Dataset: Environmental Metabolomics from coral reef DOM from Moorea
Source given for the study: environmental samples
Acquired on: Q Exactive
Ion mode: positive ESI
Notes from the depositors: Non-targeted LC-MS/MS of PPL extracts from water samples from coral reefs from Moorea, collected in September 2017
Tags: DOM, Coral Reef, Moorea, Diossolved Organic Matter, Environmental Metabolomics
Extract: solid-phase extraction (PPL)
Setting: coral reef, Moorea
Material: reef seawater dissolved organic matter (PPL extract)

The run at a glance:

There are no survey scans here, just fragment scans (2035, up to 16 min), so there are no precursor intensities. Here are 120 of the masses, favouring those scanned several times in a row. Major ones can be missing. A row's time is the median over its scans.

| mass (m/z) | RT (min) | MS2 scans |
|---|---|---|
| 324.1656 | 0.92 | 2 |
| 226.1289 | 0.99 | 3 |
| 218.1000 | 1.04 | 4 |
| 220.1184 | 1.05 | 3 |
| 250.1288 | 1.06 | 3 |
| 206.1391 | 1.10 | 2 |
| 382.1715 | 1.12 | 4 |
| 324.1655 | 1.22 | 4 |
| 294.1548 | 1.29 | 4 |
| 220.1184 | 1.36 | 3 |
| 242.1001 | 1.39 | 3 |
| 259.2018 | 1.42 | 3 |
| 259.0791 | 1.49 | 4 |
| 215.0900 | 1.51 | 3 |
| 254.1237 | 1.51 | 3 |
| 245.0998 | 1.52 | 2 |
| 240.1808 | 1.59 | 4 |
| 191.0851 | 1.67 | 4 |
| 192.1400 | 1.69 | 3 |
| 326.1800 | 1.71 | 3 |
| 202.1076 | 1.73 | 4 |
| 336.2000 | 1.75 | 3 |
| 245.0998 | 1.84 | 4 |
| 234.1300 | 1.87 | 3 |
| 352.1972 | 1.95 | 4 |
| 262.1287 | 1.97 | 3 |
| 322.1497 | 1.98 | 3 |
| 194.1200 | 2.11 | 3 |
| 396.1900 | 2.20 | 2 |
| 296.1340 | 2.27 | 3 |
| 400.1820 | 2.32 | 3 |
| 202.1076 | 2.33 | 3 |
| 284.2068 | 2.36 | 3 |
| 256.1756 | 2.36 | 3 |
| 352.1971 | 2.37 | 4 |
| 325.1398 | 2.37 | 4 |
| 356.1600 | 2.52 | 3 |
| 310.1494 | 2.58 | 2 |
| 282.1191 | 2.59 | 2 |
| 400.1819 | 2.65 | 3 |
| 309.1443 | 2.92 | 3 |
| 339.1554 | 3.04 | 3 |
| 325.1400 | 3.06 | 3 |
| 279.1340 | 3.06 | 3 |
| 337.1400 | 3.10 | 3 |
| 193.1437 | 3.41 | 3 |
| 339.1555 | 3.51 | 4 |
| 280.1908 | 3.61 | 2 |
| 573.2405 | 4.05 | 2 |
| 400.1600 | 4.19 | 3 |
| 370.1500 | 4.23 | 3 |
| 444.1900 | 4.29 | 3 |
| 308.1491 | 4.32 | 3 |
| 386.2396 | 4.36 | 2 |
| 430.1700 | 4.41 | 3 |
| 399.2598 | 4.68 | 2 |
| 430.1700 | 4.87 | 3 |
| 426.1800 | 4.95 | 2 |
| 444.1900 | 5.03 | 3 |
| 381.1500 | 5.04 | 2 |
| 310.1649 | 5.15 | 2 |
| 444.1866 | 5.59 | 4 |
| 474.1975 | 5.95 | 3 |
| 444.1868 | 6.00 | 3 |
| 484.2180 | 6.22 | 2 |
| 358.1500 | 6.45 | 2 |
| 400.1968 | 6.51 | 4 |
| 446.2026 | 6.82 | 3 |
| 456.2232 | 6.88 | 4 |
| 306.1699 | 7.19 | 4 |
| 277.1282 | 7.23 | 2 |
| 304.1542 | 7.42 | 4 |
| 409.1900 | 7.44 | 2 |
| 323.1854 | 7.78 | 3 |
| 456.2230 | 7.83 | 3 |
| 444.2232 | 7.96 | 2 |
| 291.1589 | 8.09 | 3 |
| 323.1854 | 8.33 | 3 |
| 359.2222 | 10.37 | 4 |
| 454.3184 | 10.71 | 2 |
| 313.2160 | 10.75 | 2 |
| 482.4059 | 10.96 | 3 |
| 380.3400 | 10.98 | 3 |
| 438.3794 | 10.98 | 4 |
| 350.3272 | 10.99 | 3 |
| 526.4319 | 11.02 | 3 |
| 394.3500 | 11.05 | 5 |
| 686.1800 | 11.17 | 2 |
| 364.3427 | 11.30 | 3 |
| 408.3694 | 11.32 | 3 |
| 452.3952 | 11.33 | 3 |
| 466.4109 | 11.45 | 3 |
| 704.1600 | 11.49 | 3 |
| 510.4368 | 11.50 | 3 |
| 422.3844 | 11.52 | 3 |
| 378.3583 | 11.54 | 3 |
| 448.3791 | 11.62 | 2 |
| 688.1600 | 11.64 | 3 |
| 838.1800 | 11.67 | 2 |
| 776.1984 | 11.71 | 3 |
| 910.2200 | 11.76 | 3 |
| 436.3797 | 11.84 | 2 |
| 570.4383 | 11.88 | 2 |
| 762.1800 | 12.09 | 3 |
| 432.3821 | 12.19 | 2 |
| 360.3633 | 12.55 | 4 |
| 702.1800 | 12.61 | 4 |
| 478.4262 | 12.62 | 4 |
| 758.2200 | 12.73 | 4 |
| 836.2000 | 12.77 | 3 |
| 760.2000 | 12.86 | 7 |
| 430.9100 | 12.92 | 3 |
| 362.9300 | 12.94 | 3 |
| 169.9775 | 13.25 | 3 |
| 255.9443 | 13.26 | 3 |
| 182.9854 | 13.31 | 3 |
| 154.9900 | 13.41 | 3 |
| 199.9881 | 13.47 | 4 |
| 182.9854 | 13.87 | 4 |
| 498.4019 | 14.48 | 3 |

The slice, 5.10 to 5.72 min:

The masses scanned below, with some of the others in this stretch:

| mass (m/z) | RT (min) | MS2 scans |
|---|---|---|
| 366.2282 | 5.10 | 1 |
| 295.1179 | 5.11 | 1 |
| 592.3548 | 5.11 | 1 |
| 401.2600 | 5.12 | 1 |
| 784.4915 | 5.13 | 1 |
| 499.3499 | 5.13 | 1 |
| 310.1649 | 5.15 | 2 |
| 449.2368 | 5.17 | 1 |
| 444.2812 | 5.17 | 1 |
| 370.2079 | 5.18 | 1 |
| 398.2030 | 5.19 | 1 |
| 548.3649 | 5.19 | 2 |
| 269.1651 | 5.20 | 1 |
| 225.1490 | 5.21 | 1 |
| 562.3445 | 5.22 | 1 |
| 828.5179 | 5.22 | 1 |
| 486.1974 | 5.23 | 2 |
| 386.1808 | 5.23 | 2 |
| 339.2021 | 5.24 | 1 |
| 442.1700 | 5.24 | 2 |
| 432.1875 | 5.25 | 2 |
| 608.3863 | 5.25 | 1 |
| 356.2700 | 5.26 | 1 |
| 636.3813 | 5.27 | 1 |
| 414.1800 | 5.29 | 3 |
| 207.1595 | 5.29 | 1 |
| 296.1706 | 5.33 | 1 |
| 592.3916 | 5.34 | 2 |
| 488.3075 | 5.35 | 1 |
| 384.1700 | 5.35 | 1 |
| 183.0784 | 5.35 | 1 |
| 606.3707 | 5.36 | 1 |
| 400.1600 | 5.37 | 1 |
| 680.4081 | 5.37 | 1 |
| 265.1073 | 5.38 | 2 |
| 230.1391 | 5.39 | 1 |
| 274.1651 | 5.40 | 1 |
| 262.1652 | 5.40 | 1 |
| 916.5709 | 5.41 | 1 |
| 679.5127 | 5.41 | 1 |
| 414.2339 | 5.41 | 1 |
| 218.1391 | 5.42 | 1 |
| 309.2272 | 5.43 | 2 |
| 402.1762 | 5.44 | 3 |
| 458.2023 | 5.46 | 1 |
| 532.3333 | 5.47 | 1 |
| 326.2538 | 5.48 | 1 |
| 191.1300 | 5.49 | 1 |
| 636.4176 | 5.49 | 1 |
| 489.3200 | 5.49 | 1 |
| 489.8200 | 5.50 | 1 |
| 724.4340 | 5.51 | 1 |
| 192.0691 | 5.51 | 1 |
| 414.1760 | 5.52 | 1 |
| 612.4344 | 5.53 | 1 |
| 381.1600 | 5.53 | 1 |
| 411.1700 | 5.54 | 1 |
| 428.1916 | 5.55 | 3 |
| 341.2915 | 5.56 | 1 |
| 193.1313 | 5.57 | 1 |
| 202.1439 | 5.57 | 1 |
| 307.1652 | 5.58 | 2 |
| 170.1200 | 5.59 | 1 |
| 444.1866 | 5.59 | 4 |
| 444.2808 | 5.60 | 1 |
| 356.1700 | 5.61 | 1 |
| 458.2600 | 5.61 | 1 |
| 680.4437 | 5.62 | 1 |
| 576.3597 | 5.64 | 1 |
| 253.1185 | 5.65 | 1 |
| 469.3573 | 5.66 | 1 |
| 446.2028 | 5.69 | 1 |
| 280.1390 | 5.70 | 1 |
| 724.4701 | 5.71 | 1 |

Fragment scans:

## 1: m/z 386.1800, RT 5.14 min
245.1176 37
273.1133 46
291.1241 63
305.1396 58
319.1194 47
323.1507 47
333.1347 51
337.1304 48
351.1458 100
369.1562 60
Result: Ion C18H28NO8+, likely [M+NH4]+ of C18H24O8; structure open.
Assigned peaks: 245.1176 C15H17O3+ | 273.1133 C16H17O4+ | 291.1241 C16H19O5+ | 305.1396 C17H21O5+ | 333.1347 C18H21O6+ (2 H2O + NH3 lost)

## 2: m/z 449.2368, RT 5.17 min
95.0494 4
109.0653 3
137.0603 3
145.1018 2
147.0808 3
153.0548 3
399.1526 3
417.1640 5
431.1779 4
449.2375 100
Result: Ion C19H38NaO10+, likely [M+Na]+ of C19H38O10; structure open. Another ion of the same compound would help confirm this.
Assigned peaks: 95.0494 C6H7O+ | 109.0653 C7H9O+ | 137.0603 C8H9O2+ | 145.1018 C11H13+ | 147.0808 C10H11O+ | 153.0548 C8H9O3+ | 449.2375 C19H38NaO10+ precursor

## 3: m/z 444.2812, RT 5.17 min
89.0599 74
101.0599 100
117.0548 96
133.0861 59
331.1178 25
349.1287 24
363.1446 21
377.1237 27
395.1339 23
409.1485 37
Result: Appears at about the same time as scan 2, and together they fit one molecule, C19H38O10, as [M+Na]+ there and [M+NH4]+ here. Tentatively CCOC(=O)CCOCCOCCOCCOCCOCCOCCOCCO or a related isomer (C19H38O10, [M+NH4]+).
Assigned peaks: 89.0599 C4H9O2+ | 101.0599 C5H9O2+ | 117.0548 C5H9O3+ | 133.0861 C6H13O3+
Structure candidates for C19H38O10 [M+NH4]+, most likely first: CCOC(=O)CCOCCOCCOCCOCCOCCOCCOCCO, p=0.22 | COCCOCCOCCOCCOCCOCCOCCOCCC(=O)OC, p=0.03 | none of these, p=0.75

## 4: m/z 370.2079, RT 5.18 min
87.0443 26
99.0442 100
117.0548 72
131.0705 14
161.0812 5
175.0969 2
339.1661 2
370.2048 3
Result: Tentatively COC(=O)CCOCCOCCOCCOCCOCCC(=O)O or a related isomer (C15H28O9, [M+NH4]+). Class: Carboxylic acids and derivatives.
Assigned peaks: 87.0443 C4H7O2+ | 99.0442 C5H7O2+ | 117.0548 C5H9O3+ | 131.0705 C6H11O3+ | 161.0812 C7H13O4+ | 370.2048 C15H32NO9+ precursor
Structure candidates for C15H28O9 [M+NH4]+, most likely first: COC(=O)CCOCCOCCOCCOCCOCCC(=O)O, p=0.36 | COC(=O)CCOCCOCCOCCOCCOCC(=O)OC, p=0.16 | none of these, p=0.48

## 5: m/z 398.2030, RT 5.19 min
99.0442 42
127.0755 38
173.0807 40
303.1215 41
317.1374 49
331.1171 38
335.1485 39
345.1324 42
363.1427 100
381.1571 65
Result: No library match. No formula scored well. By mass alone: 127.0755 C7H11O2+, 99.0442 C5H7O2+.

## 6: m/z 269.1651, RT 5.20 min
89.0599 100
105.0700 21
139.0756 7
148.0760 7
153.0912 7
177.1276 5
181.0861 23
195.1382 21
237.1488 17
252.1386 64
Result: The ion is C17H21N2O+. This scan alone may not settle the call. Much of the strong signal is not assigned to this ion.

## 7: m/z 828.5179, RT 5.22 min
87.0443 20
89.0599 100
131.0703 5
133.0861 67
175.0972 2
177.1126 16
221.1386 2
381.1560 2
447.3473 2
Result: Tentatively OCCOCCOCCOCCOCCOCCOCCOCCOCCOCCOCCOCCOCCOCCOCCOCCOCCOCCO (C36H74O19, [M+NH4]+).
Assigned peaks: 87.0443 C4H7O2+ | 89.0599 C4H9O2+ | 131.0703 C6H11O3+ | 133.0861 C6H13O3+ | 177.1126 C8H17O4+
Structure candidates for C36H74O19 [M+NH4]+, most likely first: OCCOCCOCCOCCOCCOCCOCCOCCOCCOCCOCCOCCOCCOCCOCCOCCOCCOCCO, p=0.70 | none of these, p=0.30

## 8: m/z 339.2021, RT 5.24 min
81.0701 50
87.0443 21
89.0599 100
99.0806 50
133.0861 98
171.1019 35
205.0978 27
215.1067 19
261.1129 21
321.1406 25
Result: Ion C15H31O8+, likely [M+H]+ of C15H30O8; structure open.
Assigned peaks: 81.0701 C6H9+ | 87.0443 C4H7O2+ | 89.0599 C4H9O2+ | 99.0806 C6H11O+ | 133.0861 C6H13O3+ | 171.1019 C9H15O3+

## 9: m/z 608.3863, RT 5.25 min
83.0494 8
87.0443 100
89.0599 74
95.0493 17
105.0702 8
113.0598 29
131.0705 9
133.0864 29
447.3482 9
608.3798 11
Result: Tentatively HO-PEG13-OH, OCCOCCOCCOCCOCCOCCOCCOCCOCCOCCOCCOCCOCCO (C26H54O14, [M+NH4]+).
Assigned peaks: 83.0494 C5H7O+ | 87.0443 C4H7O2+ | 89.0599 C4H9O2+ | 95.0493 C6H7O+ | 105.0702 C8H9+ | 113.0598 C6H9O2+ | 131.0705 C6H11O3+ | 133.0864 C6H13O3+ | 608.3798 C26H58NO14+ precursor
Structure candidates for C26H54O14 [M+NH4]+, most likely first: HO-PEG13-OH, OCCOCCOCCOCCOCCOCCOCCOCCOCCOCCOCCOCCOCCO, p=0.63 | none of these, p=0.37

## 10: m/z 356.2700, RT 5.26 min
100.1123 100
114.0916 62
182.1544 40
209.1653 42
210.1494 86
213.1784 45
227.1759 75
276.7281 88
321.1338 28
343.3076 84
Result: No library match. No formula scored well. By mass alone: 114.0916 C6H12NO+, 100.1123 C6H14N+.

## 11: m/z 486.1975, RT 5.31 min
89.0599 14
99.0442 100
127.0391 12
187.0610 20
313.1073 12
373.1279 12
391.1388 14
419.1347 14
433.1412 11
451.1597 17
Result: Ion C22H32NO11+, likely [M+NH4]+ of C22H28O11; structure open.
Assigned peaks: 89.0599 C4H9O2+ | 99.0442 C5H7O2+ | 127.0391 C6H7O3+ | 187.0610 C8H11O5+ | 373.1279 C20H21O7+ | 391.1388 C20H23O8+ | 419.1347 C21H23O9+ | 451.1597 C22H27O10+ (H2O + NH3 lost)
Structure candidates for C22H28O11 [M+NH4]+, most likely first: COCOC1C(=O)OC2OC34C(=O)OC5CC(C(C)(C)C)C21C53C(O)C1OC(=O)C(C)C14O, p=0.06 | COC(=O)C12OCC34C(CC(C(C)=O)C(C)(CC(=O)O)C3CC1O)OC(=O)C(OC(C)=O)C24 (in silico), p=0.05 | none of these, p=0.89

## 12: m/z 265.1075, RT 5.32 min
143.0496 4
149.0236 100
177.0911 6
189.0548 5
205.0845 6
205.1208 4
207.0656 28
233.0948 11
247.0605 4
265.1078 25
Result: The ion is C14H17O5+.
Assigned peaks: 143.0496 C10H7O+ | 149.0236 C8H5O3+ | 177.0911 C11H13O2+ (C3H4O3 lost) | 189.0548 C11H9O3+ (C3H8O2 lost) | 207.0656 C11H11O4+ (C3H6O lost) | 265.1078 C14H17O5+ precursor

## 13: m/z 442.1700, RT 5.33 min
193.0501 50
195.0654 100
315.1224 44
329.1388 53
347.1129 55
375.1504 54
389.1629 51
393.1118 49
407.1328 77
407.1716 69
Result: Ion C20H28NO10+, likely [M+NH4]+ of C20H24O10; structure open.
Assigned peaks: 193.0501 C10H9O4+ | 195.0654 C10H11O4+ | 315.1224 C18H19O5+ | 329.1388 C19H21O5+ | 347.1129 C18H19O7+ | 407.1328 C20H23O9+ (H2O + NH3 lost)

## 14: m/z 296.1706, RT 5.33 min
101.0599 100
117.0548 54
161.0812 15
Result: Ion C12H26NO7+, likely [M+NH4]+ of C12H22O7; structure open.
Assigned peaks: 101.0599 C5H9O2+ | 117.0548 C5H9O3+ | 161.0812 C7H13O4+

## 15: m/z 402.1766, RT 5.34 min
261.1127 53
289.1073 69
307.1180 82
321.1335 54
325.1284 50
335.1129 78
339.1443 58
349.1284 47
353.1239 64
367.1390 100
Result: Ion C18H28NO9+, likely [M+NH4]+ of C18H24O9; structure open.
Assigned peaks: 261.1127 C15H17O4+ | 289.1073 C16H17O5+ | 307.1180 C16H19O6+ | 321.1335 C17H21O6+ | 325.1284 C16H21O7+ (C2H7NO2 lost) | 335.1129 C17H19O7+ | 339.1443 C17H23O7+ (CH5NO2 lost) | 349.1284 C18H21O7+ (2 H2O + NH3 lost) | 353.1239 C17H21O8+ | 367.1390 C18H23O8+ (H2O + NH3 lost)

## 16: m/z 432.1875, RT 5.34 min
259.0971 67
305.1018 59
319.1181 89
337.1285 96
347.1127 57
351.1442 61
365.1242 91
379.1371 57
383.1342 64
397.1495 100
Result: Ion C19H30NO10+, likely [M+NH4]+ of C19H26O10; structure open.
Assigned peaks: 305.1018 C16H17O6+ | 319.1181 C17H19O6+ | 337.1285 C17H21O7+ | 347.1127 C18H19O7+ | 351.1442 C18H23O7+ | 365.1242 C18H21O8+ | 383.1342 C18H23O9+ | 397.1495 C19H25O9+ (H2O + NH3 lost)

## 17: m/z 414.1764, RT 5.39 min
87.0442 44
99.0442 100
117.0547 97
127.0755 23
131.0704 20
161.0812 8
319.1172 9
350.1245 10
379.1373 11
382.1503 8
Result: Ion C19H28NO9+, likely [M+NH4]+ of C19H24O9; structure open.
Assigned peaks: 87.0442 C4H7O2+ | 99.0442 C5H7O2+ | 117.0547 C5H9O3+ | 127.0755 C7H11O2+ | 131.0704 C6H11O3+ | 161.0812 C7H13O4+ | 319.1172 C17H19O6+ | 350.1245 C17H20NO7+ | 382.1503 C18H24NO8+ (CH4O lost)

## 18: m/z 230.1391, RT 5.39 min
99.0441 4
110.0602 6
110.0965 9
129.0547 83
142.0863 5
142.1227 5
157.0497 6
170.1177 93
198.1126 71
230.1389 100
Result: The ion is C11H20NO4+.
Assigned peaks: 99.0441 C5H7O2+ | 110.0602 C6H8NO+ | 110.0965 C7H12N+ | 129.0547 C6H9O3+ | 142.0863 C7H12NO2+ (C4H8O2 lost) | 142.1227 C8H16NO+ (C3H4O3 lost) | 157.0497 C7H9O4+ (C4H11N lost) | 170.1177 C9H16NO2+ (C2H4O2 lost) | 198.1126 C10H16NO3+ (CH4O lost) | 230.1389 C11H20NO4+ precursor

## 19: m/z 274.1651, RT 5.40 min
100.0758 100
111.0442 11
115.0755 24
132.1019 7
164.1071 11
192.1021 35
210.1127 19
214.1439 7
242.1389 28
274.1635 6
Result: The ion is C13H24NO5+.
Assigned peaks: 100.0758 C5H10NO+ | 111.0442 C6H7O2+ | 115.0755 C6H11O2+ | 132.1019 C6H14NO2+ | 164.1071 C10H14NO+ | 192.1021 C11H14NO2+ | 210.1127 C11H16NO3+ | 214.1439 C11H20NO3+ (C2H4O2 lost) | 242.1389 C12H20NO4+ (CH4O lost) | 274.1635 C13H24NO5+ precursor

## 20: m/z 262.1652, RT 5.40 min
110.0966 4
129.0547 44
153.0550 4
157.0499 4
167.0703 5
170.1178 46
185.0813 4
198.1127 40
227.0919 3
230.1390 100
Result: The ion is C12H24NO5+.
Assigned peaks: 110.0966 C7H12N+ | 129.0547 C6H9O3+ | 167.0703 C9H11O3+ | 170.1178 C9H16NO2+ (C3H8O3 lost) | 198.1127 C10H16NO3+ | 230.1390 C11H20NO4+ (CH4O lost)

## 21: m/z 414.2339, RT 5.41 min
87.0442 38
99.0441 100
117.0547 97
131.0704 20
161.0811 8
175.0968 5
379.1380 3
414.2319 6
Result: Ion C17H36NO10+, likely [M+NH4]+ of C17H32O10; structure open.
Assigned peaks: 87.0442 C4H7O2+ | 99.0441 C5H7O2+ | 117.0547 C5H9O3+ | 131.0704 C6H11O3+ | 161.0811 C7H13O4+ | 175.0968 C8H15O4+ | 414.2319 C17H36NO10+ precursor
Structure candidates for C17H32O10 [M+NH4]+, most likely first: COC(=O)CCOCCOCCOCCOCCOCCOCCC(=O)O, p=0.22 | COC(=O)CCOCCOCCOCCOCCOCCOCC(=O)OC, p=0.10 | none of these, p=0.68

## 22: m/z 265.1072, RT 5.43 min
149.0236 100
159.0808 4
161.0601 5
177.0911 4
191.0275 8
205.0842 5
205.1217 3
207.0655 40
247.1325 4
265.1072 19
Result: The ion is C14H17O5+.
Assigned peaks: 149.0236 C8H5O3+ | 161.0601 C10H9O2+ | 177.0911 C11H13O2+ (C3H4O3 lost) | 207.0655 C11H11O4+ (C3H6O lost) | 265.1072 C14H17O5+ precursor

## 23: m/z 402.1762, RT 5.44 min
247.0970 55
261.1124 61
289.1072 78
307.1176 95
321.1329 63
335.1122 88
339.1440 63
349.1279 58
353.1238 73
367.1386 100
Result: Ion C18H28NO9+, likely [M+NH4]+ of C18H24O9; structure open.
Assigned peaks: 261.1124 C15H17O4+ | 289.1072 C16H17O5+ | 307.1176 C16H19O6+ | 321.1329 C17H21O6+ | 335.1122 C17H19O7+ | 339.1440 C17H23O7+ (CH5NO2 lost) | 349.1279 C18H21O7+ (2 H2O + NH3 lost) | 353.1238 C17H21O8+ | 367.1386 C18H23O8+ (H2O + NH3 lost)

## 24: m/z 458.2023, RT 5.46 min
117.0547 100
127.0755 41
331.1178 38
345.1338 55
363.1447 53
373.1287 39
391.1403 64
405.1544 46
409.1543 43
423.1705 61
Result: Ion C21H32NO10+, likely [M+NH4]+ of C21H28O10; structure open.
Assigned peaks: 117.0547 C5H9O3+ | 127.0755 C7H11O2+ | 331.1178 C18H19O6+ | 345.1338 C19H21O6+ | 363.1447 C19H23O7+ | 373.1287 C20H21O7+ | 391.1403 C20H23O8+ | 405.1544 C21H25O8+ (2 H2O + NH3 lost)

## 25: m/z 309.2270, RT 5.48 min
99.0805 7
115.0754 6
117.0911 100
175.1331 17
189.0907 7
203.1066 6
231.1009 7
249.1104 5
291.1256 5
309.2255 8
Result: Ion C15H33O6+, likely [M+H]+ of C15H32O6; structure open. This scan alone may not settle the call.
Assigned peaks: 99.0805 C6H11O+ | 115.0754 C6H11O2+ | 117.0911 C6H13O2+ | 175.1331 C9H19O3+ | 309.2255 C15H33O6+ precursor

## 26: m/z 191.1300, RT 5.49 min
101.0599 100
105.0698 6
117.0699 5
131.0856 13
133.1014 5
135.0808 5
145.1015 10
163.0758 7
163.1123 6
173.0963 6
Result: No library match. No formula scored well. By mass alone: 163.1123 C11H15O+, 145.1015 C11H13+, 131.0856 C10H11+, 117.0699 C9H9+.

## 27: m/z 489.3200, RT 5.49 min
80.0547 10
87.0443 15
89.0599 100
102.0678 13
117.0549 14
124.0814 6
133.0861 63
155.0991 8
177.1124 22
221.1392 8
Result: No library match. Tentative formulas, best first: C29H45O6+ 0.19. By mass alone: 133.0861 C6H13O3+, 117.0549 C5H9O3+, 89.0599 C4H9O2+, 87.0443 C4H7O2+.

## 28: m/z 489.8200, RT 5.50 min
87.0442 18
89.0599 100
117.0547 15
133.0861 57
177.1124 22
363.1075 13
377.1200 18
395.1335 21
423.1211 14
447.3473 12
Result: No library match. No formula scored well. By mass alone: 133.0861 C6H13O3+, 117.0547 C5H9O3+, 89.0599 C4H9O2+, 87.0442 C4H7O2+.

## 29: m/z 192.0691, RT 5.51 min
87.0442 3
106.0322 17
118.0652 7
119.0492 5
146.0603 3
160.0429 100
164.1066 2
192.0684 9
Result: Ion C7H14NO3S+, likely [M+H]+ of C7H13NO3S; structure open.
Assigned peaks: 106.0322 C3H8NOS+ (C4H6O2 lost) | 160.0429 C6H10NO2S+ (CH4O lost) | 192.0684 C7H14NO3S+ precursor

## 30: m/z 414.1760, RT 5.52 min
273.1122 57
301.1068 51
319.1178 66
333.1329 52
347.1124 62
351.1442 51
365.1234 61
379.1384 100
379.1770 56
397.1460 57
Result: Ion C19H28NO9+, likely [M+NH4]+ of C19H24O9; structure open.
Assigned peaks: 273.1122 C16H17O4+ | 301.1068 C17H17O5+ | 319.1178 C17H19O6+ | 333.1329 C18H21O6+ | 347.1124 C18H19O7+ | 351.1442 C18H23O7+ (CH5NO2 lost) | 365.1234 C18H21O8+ | 379.1384 C19H23O8+ (H2O + NH3 lost)

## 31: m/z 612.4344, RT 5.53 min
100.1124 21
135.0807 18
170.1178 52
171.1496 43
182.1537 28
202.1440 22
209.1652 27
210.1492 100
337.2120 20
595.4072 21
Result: Ion C31H58N5O7+, likely [M+H]+ of C31H57N5O7; structure open. This scan alone may not settle the call.
Assigned peaks: 100.1124 C6H14N+ | 135.0807 C9H11O+ | 170.1178 C9H16NO2+ | 171.1496 C9H19N2O+ | 182.1537 C11H20NO+ | 202.1440 C10H20NO3+ | 209.1652 C12H21N2O+ | 210.1492 C12H20NO2+ | 337.2120 C18H29N2O4+ | 595.4072 C31H55N4O7+ (NH3 lost)

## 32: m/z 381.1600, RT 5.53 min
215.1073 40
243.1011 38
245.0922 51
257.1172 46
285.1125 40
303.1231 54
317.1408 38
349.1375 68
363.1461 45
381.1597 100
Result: Likely calcium adduct ion: CaC15H32NO5Cl+.

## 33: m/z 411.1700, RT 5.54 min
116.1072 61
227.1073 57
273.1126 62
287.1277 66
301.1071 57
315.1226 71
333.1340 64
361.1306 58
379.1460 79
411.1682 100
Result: Likely calcium adduct ion: CaC16H34NO6Cl+.

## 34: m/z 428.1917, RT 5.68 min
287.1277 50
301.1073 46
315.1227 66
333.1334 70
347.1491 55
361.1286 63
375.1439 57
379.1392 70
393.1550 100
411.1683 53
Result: Ion C20H30NO9+, likely [M+NH4]+ of C20H26O9; structure open.
Assigned peaks: 287.1277 C17H19O4+ | 301.1073 C17H17O5+ | 315.1227 C18H19O5+ | 333.1334 C18H21O6+ | 347.1491 C19H23O6+ | 361.1286 C19H21O7+ | 375.1439 C20H23O7+ (2 H2O + NH3 lost) | 379.1392 C19H23O8+ | 393.1550 C20H25O8+ (H2O + NH3 lost)

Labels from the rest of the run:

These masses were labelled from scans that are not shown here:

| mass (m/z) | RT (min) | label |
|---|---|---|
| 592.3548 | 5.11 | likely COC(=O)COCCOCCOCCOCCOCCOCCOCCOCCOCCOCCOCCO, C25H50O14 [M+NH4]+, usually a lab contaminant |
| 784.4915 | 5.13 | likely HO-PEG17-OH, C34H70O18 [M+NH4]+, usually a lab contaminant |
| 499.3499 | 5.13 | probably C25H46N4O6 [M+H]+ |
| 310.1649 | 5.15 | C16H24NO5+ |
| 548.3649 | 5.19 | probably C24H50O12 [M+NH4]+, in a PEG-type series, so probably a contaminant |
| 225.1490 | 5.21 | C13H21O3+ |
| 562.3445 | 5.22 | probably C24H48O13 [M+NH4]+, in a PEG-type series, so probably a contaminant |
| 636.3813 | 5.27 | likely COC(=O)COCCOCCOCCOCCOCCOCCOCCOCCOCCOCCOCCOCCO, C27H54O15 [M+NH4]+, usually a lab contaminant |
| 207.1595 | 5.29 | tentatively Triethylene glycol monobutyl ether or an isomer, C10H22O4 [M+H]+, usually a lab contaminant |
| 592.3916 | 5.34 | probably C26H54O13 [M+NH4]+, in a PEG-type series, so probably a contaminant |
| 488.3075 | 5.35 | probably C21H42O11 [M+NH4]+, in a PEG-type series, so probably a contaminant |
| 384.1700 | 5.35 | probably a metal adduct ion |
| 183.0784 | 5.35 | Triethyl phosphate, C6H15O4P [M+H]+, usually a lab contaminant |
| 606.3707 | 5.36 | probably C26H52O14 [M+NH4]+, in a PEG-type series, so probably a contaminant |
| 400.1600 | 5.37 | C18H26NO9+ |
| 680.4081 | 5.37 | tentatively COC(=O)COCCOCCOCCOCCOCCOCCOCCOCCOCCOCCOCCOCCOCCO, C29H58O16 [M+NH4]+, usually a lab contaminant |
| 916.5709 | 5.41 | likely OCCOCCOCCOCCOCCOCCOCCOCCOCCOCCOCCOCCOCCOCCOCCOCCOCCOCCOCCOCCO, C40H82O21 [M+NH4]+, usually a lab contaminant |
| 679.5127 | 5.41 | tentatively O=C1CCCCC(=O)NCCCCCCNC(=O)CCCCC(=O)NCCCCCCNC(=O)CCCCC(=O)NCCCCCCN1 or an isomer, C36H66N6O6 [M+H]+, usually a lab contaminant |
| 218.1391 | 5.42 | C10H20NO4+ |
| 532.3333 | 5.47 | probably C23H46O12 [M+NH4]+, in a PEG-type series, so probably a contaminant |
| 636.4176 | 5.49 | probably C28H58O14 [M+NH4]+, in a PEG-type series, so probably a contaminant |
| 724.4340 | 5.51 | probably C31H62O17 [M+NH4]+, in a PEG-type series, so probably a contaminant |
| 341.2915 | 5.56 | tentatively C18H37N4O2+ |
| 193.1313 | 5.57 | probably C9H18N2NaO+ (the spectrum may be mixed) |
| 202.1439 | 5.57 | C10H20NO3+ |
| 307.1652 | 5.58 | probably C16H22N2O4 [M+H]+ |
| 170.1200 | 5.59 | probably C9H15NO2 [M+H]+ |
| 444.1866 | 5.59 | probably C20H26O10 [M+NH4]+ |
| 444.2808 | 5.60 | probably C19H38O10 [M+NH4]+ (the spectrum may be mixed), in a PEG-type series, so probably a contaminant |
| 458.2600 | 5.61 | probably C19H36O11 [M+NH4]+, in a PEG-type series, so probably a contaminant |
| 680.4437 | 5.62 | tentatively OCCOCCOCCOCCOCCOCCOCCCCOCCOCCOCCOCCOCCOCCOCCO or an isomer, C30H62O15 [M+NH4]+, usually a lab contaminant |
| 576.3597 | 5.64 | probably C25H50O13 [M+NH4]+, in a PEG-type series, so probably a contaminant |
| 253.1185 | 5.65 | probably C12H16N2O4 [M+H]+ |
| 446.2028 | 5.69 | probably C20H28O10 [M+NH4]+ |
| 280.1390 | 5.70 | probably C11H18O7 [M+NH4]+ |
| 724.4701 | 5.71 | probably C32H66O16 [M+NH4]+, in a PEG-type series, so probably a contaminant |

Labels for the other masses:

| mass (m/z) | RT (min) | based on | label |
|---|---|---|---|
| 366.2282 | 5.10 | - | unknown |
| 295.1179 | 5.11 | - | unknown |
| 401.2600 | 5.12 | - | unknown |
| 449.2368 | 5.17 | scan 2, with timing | probably [M+Na]+ of the molecule that gives 444.2812 (tentatively CCOC(=O)CCOCCOCCOCCOCCOCCOCCOCCO or an isomer), usually a lab contaminant |
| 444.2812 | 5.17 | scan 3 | tentatively CCOC(=O)CCOCCOCCOCCOCCOCCOCCOCCO or an isomer, C19H38O10 [M+NH4]+, usually a lab contaminant |
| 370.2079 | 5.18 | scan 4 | tentatively COC(=O)CCOCCOCCOCCOCCOCCC(=O)O or an isomer, C15H28O9 [M+NH4]+, usually a lab contaminant |
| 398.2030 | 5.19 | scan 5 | unknown |
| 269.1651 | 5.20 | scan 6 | probably C17H21N2O+ (the spectrum may be mixed) |
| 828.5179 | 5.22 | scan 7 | tentatively OCCOCCOCCOCCOCCOCCOCCOCCOCCOCCOCCOCCOCCOCCOCCOCCOCCOCCO, C36H74O19 [M+NH4]+, usually a lab contaminant |
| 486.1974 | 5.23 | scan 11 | probably C22H28O11 [M+NH4]+ |
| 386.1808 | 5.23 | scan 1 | probably C18H24O8 [M+NH4]+ |
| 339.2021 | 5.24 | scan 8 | probably C15H30O8 [M+H]+ |
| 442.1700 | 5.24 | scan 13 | probably C20H24O10 [M+NH4]+ |
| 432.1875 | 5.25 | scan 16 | probably C19H26O10 [M+NH4]+ |
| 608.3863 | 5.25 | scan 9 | tentatively HO-PEG13-OH, C26H54O14 [M+NH4]+, usually a lab contaminant |
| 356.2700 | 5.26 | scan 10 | unknown |
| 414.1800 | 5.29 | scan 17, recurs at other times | probably C19H24O9 [M+NH4]+ (perhaps background, or a peak's tail) |
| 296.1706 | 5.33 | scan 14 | probably C12H22O7 [M+NH4]+ |
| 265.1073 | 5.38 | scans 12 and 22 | C14H17O5+ |
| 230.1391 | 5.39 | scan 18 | C11H20NO4+ |
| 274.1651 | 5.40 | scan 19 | C13H24NO5+ |
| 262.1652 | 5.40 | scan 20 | C12H24NO5+ |
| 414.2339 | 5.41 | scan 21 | probably C17H32O10 [M+NH4]+, in a PEG-type series, so probably a contaminant |
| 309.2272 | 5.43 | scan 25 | probably C15H32O6 [M+H]+ |
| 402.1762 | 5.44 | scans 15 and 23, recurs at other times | probably C18H24O9 [M+NH4]+ (perhaps background, or a peak's tail) |
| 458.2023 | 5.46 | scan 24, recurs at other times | probably C21H28O10 [M+NH4]+ (perhaps background, or a peak's tail) |
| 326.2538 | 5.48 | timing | probably [M+NH4]+ of the molecule that gives 309.2272 (C15H32O6) |
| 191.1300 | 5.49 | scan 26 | unknown |
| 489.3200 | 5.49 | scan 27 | unknown |
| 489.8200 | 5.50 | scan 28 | unknown |
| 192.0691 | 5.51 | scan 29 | probably C7H13NO3S [M+H]+ |
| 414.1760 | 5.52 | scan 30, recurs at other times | probably C19H24O9 [M+NH4]+ (perhaps background, or a peak's tail) |
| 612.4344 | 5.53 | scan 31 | probably C31H57N5O7 [M+H]+ |
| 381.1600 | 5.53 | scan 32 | probably a calcium adduct ion |
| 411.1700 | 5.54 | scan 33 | probably a calcium adduct ion |
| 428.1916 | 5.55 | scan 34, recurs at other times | probably C20H26O9 [M+NH4]+ (perhaps background, or a peak's tail) |
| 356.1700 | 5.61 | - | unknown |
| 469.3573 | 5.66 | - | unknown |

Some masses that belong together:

- At 5.17 min, 2 masses probably come from one molecule, tentatively CCOC(=O)CCOCCOCCOCCOCCOCCOCCOCCO or an isomer (C19H38O10), usually a lab contaminant: 444.2812 [M+NH4]+ and 449.2368 [M+Na]+.
- At 5.43 min, 2 masses probably come from one molecule, C15H32O6: 309.2272 [M+H]+ and 326.2538 [M+NH4]+.